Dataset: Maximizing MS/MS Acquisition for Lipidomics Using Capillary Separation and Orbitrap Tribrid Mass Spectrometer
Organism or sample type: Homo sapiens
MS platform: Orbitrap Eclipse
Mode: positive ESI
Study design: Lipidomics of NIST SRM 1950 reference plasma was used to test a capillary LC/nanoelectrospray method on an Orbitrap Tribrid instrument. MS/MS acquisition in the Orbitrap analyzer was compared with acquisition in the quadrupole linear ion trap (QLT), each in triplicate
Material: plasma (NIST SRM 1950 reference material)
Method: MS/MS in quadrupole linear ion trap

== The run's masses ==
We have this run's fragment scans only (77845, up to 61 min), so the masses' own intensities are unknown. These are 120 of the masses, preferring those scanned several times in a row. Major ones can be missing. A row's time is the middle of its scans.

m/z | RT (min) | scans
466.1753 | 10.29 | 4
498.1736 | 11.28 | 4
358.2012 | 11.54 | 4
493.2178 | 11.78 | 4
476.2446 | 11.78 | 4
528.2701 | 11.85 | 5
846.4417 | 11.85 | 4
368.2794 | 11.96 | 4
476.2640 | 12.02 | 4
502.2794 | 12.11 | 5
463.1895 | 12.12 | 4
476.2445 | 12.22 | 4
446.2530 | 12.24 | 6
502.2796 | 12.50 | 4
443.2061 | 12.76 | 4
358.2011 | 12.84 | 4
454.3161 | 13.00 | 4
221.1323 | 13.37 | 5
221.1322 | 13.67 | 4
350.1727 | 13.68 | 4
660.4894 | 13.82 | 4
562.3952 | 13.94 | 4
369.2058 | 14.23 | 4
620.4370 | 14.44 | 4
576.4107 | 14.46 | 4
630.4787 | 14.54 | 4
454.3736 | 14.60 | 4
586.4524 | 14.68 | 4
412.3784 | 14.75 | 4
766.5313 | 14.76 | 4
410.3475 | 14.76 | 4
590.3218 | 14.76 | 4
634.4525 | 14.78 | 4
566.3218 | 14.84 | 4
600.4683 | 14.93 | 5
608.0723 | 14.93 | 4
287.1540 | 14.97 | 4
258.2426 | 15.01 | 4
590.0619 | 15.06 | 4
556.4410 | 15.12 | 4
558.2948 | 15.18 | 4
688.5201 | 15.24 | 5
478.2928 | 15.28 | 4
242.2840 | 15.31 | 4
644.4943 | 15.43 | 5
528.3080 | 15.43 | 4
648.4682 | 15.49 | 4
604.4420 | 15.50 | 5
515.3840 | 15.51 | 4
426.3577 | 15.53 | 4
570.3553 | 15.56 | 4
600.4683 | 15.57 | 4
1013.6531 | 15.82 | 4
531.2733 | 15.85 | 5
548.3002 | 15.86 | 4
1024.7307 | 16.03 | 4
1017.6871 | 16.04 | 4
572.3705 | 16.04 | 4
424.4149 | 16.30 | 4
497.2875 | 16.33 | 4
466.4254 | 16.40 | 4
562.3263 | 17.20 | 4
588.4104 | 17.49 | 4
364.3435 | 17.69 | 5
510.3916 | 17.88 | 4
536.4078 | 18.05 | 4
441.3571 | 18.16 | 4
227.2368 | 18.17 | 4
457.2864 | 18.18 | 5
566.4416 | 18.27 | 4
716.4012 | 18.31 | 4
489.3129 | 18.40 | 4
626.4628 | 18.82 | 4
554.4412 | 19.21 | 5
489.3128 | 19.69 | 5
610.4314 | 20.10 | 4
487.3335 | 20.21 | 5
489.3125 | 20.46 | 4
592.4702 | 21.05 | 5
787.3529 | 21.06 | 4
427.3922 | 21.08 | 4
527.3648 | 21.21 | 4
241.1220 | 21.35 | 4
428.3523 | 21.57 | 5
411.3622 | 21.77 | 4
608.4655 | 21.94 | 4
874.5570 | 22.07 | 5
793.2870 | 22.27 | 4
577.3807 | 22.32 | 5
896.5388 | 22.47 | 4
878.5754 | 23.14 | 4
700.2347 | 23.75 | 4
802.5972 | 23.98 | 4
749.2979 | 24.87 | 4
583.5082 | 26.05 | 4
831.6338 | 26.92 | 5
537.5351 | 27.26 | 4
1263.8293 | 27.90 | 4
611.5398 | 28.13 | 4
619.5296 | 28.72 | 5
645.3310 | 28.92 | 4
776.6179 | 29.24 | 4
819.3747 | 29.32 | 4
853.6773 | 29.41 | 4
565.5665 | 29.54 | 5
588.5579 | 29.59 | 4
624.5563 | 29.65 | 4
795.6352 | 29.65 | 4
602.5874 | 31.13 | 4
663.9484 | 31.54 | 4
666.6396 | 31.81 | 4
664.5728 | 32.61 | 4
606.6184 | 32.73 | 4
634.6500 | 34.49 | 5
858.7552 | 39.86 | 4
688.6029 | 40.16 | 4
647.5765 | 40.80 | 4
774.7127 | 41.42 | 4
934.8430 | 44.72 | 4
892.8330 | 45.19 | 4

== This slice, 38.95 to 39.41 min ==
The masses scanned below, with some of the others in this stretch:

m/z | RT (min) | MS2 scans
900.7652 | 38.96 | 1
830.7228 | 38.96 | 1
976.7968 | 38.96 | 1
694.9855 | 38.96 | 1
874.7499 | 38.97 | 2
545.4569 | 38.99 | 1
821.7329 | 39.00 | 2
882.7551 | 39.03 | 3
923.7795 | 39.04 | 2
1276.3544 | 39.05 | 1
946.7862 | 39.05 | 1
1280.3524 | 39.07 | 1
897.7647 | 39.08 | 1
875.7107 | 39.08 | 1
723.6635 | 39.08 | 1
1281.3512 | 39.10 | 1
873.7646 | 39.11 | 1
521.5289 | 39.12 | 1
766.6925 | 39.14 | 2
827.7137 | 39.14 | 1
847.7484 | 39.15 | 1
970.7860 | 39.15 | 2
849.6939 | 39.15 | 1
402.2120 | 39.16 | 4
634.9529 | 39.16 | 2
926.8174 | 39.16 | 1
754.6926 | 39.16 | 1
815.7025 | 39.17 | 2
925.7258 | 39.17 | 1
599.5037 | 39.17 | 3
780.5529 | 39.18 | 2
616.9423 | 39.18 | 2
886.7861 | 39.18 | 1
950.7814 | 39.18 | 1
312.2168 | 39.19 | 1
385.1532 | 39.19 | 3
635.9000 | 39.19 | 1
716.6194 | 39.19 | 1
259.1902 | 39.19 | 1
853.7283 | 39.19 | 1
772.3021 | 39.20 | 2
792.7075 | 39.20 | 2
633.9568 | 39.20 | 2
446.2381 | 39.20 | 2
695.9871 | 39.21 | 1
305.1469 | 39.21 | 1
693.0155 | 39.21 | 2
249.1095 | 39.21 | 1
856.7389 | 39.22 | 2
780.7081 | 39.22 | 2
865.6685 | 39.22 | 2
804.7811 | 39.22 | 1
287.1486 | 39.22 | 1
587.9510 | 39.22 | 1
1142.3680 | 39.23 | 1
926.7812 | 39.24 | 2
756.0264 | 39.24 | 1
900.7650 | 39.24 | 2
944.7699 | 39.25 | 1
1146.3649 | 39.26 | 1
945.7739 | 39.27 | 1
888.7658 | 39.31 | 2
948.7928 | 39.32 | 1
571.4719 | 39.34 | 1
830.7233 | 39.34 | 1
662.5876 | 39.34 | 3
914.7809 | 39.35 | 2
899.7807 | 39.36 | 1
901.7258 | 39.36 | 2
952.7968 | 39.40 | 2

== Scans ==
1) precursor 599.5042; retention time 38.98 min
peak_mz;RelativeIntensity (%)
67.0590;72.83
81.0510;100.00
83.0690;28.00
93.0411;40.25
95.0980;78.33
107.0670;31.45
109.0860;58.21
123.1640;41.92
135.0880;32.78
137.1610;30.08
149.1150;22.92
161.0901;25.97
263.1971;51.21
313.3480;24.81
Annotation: No confident match or formula.

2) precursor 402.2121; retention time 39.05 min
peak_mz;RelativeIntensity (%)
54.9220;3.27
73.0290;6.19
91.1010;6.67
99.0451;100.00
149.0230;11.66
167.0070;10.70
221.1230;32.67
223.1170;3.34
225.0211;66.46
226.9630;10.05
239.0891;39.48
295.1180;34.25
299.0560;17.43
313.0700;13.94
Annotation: Likely siloxane background ion. This scan alone may not settle the call.

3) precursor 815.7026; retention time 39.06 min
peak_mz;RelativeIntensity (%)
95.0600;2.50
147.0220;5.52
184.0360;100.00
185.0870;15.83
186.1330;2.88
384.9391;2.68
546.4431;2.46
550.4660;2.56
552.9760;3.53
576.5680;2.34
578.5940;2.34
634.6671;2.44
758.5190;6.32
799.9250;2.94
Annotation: Probably SM 42:1;O2, C47H95N2O6P, as [M+H]+. This scan alone may not settle the call.
Assigned peaks: 184.0360 = C4H11NO5P+

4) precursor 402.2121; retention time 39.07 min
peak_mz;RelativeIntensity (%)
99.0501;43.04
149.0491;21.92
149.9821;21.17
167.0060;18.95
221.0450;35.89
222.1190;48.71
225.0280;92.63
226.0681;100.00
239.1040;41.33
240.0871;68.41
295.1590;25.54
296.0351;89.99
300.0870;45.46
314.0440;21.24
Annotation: Tentative composition C19H32NO8+. Much of the strong signal is not assigned to this ion.

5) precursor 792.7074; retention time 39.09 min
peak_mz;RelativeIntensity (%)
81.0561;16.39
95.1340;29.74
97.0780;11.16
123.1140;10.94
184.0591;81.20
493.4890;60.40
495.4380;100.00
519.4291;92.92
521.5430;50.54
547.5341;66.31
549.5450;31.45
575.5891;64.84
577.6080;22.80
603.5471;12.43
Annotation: Tentative composition C49H94NO6+.

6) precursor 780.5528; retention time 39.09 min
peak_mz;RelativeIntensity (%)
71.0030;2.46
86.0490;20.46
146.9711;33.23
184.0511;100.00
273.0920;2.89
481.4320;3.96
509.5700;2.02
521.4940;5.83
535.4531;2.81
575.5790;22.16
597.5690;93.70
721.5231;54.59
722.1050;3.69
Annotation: Tentatively the lipid PC 36:5 (C44H78NO8P, [M+H]+). This scan alone may not settle the call.
Assigned peaks: 146.9711 = C3H2NO4P+•

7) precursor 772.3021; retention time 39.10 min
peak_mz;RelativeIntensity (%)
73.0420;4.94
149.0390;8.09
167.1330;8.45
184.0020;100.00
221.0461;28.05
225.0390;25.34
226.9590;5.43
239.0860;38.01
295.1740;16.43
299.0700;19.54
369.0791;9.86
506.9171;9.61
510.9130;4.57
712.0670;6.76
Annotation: Tentative composition C35H50NO18+.
Assigned peaks: 299.0700 = C20H11O3+; 295.1740 = C13H27O7+; 225.0390 = C10H9O6+

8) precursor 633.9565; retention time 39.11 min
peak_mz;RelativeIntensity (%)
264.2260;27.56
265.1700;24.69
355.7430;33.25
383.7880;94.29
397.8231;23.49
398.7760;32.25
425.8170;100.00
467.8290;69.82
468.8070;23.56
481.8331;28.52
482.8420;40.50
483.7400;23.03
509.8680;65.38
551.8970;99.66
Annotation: Likely inorganic or metal-containing ion.

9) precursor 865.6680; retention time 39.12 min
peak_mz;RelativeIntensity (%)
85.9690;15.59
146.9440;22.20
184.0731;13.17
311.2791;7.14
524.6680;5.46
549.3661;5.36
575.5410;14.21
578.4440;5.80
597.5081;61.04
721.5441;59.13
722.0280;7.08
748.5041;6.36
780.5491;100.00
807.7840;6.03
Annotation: Tentative composition C53H94KO6+. Another ion of the same compound would help confirm this. Much of the strong signal is not assigned to this ion.

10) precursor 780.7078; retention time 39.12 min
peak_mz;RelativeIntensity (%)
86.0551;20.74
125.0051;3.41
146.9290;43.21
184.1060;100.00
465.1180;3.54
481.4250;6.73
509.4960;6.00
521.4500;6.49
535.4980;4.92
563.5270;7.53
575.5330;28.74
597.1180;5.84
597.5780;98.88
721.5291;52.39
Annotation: Tentative composition C48H94NO6+. Much of the strong signal is not assigned to this ion.

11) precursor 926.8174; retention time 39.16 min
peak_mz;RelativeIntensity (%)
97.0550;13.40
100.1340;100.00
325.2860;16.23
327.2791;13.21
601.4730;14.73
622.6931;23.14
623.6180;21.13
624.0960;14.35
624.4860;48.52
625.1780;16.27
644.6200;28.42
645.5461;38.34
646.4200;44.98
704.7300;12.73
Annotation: Tentative composition C59H108NO6+.

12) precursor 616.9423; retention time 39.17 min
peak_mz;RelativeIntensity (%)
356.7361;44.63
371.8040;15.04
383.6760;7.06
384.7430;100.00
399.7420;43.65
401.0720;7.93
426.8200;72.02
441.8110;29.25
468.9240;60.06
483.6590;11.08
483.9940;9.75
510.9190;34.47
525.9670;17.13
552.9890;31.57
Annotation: Likely inorganic or metal-containing ion.

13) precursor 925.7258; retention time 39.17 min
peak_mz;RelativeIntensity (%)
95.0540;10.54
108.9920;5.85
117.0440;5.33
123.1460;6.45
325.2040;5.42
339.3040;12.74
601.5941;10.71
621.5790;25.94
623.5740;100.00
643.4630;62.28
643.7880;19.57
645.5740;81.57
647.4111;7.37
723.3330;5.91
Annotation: Tentative composition C59H98NaO6+. Another ion of the same compound would help confirm this.

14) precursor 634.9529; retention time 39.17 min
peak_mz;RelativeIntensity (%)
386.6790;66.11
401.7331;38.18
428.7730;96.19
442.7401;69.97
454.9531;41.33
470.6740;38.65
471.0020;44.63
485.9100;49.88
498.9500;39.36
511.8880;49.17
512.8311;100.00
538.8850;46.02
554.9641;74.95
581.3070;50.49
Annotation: Likely inorganic or metal-containing ion.

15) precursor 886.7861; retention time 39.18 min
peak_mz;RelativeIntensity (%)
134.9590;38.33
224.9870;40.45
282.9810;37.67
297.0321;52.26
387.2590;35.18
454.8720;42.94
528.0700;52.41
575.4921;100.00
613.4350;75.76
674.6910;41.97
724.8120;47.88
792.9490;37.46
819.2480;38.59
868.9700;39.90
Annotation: Ion formula C56H104NO6+; adduct and structure open. Much of the strong signal is not assigned to this ion.

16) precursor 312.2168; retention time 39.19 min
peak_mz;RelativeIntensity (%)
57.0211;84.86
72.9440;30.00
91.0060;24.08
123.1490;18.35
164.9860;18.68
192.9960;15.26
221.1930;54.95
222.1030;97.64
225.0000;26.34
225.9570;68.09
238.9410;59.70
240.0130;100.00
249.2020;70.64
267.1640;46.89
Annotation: Tentative composition C17H30NO4+. Another ion of the same compound would help confirm this. Much of the strong signal is not assigned to this ion.

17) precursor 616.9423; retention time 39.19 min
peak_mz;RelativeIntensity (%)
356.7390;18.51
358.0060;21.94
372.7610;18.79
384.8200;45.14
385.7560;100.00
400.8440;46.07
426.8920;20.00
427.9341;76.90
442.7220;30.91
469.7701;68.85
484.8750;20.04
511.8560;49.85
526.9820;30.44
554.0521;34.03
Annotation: Likely inorganic or metal-containing ion.

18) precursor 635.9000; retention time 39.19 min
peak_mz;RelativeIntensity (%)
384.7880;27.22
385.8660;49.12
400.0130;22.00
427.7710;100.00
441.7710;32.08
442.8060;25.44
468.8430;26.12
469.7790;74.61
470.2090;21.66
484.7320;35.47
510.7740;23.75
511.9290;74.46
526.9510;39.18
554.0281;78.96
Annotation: Likely inorganic or metal-containing ion.

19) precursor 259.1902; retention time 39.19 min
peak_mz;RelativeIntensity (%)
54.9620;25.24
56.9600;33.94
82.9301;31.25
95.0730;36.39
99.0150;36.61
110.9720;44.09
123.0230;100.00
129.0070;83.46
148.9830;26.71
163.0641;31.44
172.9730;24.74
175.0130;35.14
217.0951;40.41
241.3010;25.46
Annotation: Tentative composition C14H27O4+. Much of the strong signal is not assigned to this ion.

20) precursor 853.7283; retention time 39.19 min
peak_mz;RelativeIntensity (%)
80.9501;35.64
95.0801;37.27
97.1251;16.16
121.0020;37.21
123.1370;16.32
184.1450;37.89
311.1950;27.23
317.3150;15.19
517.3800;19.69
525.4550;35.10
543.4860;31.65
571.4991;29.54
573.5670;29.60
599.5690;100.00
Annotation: Tentative composition C55H97O6+. Another ion of the same compound would help confirm this. Much of the strong signal is not assigned to this ion.

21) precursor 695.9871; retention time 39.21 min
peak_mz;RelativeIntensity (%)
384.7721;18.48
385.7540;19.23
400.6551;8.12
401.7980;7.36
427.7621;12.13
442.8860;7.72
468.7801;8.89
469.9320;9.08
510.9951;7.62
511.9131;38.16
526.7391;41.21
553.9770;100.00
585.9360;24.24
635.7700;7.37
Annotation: Likely inorganic or metal-containing ion.

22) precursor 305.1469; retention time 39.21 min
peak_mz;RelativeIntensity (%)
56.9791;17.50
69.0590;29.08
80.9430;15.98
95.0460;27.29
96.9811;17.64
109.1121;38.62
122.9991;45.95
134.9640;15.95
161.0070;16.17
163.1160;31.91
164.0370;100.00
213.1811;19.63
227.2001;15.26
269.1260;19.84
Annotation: Tentative composition C14H22N2NaO4+. Another ion of the same compound would help confirm this. Much of the strong signal is not assigned to this ion.

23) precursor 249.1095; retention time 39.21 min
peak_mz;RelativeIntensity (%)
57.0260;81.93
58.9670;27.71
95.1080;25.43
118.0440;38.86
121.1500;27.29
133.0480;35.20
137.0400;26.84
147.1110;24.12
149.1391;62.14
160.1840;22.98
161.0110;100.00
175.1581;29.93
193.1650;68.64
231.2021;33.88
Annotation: Ion formula C12H18NaO4+; adduct and structure open. Another ion of the same compound would help confirm this. Much of the strong signal is not assigned to this ion.

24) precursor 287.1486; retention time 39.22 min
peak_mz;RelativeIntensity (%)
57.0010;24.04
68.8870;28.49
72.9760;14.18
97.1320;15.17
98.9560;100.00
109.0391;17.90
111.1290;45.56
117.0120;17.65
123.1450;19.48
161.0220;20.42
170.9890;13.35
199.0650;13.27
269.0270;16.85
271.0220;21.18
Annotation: Unknown.

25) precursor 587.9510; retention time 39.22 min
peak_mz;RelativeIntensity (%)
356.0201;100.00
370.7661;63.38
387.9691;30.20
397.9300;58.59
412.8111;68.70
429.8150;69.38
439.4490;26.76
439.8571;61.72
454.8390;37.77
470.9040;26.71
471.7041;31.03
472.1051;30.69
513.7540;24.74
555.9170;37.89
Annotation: Likely inorganic or metal-containing ion.

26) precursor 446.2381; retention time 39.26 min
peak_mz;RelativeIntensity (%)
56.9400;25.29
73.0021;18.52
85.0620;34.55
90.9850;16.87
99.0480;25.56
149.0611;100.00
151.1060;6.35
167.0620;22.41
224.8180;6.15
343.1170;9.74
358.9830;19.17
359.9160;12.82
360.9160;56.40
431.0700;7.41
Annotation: Tentative composition C21H36NO9+. Much of the strong signal is not assigned to this ion.

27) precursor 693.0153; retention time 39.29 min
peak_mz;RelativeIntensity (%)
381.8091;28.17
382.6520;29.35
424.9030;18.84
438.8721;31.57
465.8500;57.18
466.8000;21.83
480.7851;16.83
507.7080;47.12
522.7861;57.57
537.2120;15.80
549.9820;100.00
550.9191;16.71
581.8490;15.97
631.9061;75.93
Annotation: Likely inorganic or metal-containing ion.

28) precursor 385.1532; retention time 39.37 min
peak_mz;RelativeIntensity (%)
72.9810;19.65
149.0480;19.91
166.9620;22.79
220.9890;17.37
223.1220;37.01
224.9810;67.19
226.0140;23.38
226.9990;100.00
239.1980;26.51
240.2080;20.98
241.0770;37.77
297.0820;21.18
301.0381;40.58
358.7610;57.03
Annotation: No annotation.

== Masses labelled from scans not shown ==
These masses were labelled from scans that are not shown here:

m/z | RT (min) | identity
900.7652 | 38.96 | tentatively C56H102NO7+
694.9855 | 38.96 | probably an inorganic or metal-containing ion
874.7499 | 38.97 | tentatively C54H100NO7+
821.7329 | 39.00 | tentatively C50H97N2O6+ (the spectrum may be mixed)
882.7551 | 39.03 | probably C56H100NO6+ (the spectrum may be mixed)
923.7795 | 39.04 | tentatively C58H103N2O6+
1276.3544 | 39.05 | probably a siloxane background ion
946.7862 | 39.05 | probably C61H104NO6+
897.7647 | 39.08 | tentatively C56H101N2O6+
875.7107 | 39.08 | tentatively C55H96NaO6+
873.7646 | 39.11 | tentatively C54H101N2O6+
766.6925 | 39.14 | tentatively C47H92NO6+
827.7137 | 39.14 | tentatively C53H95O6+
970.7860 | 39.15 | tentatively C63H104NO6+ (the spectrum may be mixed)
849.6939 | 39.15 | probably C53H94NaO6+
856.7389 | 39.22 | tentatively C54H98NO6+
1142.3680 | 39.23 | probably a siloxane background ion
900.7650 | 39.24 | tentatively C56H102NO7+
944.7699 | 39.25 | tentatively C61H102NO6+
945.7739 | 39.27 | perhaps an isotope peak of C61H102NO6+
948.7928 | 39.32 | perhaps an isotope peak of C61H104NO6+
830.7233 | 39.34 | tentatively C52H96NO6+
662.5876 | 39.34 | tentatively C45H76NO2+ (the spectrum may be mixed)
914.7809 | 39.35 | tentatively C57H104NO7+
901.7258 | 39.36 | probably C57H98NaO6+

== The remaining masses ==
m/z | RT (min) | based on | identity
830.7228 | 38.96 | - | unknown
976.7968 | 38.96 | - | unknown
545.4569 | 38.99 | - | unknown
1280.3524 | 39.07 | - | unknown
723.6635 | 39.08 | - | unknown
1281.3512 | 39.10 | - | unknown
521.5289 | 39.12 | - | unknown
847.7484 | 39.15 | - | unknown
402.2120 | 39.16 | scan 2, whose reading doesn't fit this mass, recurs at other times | unknown (perhaps background, or a peak's tail)
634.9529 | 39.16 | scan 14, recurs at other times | probably an inorganic or metal-containing ion (perhaps background, or a peak's tail)
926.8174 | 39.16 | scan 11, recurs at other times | tentatively C59H108NO6+ (perhaps background, or a peak's tail)
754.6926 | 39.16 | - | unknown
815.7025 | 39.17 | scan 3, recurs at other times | likely SM 42:1;O2, C47H95N2O6P [M+H]+ (perhaps background, or a peak's tail)
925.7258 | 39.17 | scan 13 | tentatively C59H98NaO6+
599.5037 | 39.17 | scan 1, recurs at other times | unknown (perhaps background, or a peak's tail)
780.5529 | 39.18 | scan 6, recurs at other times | tentatively PC 36:5, C44H78NO8P [M+H]+ (perhaps background, or a peak's tail)
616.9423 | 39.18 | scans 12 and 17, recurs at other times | probably an inorganic or metal-containing ion (perhaps background, or a peak's tail)
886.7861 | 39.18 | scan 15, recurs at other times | probably C56H104NO6+ (the spectrum may be mixed) (perhaps background, or a peak's tail)
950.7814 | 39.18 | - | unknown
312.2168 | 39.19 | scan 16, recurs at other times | tentatively C17H30NO4+ (the spectrum may be mixed) (perhaps background, or a peak's tail)
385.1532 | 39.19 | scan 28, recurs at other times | unknown (perhaps background, or a peak's tail)
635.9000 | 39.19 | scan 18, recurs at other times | probably an inorganic or metal-containing ion (perhaps background, or a peak's tail)
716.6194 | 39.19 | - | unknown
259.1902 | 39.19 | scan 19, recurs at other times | tentatively C14H27O4+ (the spectrum may be mixed) (perhaps background, or a peak's tail)
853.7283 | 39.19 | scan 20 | tentatively C55H97O6+ (the spectrum may be mixed)
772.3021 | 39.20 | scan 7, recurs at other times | tentatively C35H50NO18+ (perhaps background, or a peak's tail)
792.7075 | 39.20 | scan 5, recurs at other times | tentatively C49H94NO6+ (perhaps background, or a peak's tail)
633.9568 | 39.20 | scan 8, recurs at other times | probably an inorganic or metal-containing ion (perhaps background, or a peak's tail)
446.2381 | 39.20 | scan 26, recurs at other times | tentatively C21H36NO9+ (the spectrum may be mixed) (perhaps background, or a peak's tail)
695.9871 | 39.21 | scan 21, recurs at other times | probably an inorganic or metal-containing ion (perhaps background, or a peak's tail)
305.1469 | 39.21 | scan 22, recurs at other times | tentatively C14H22N2NaO4+ (the spectrum may be mixed) (perhaps background, or a peak's tail)
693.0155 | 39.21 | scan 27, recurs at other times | probably an inorganic or metal-containing ion (perhaps background, or a peak's tail)
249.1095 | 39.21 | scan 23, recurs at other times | probably C12H18NaO4+ (the spectrum may be mixed) (perhaps background, or a peak's tail)
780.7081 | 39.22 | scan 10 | tentatively C48H94NO6+ (the spectrum may be mixed)
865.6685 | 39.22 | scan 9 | tentatively C53H94KO6+ (the spectrum may be mixed)
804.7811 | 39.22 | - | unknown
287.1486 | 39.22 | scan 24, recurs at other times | unknown (perhaps background, or a peak's tail)
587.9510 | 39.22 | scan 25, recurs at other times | probably an inorganic or metal-containing ion (perhaps background, or a peak's tail)
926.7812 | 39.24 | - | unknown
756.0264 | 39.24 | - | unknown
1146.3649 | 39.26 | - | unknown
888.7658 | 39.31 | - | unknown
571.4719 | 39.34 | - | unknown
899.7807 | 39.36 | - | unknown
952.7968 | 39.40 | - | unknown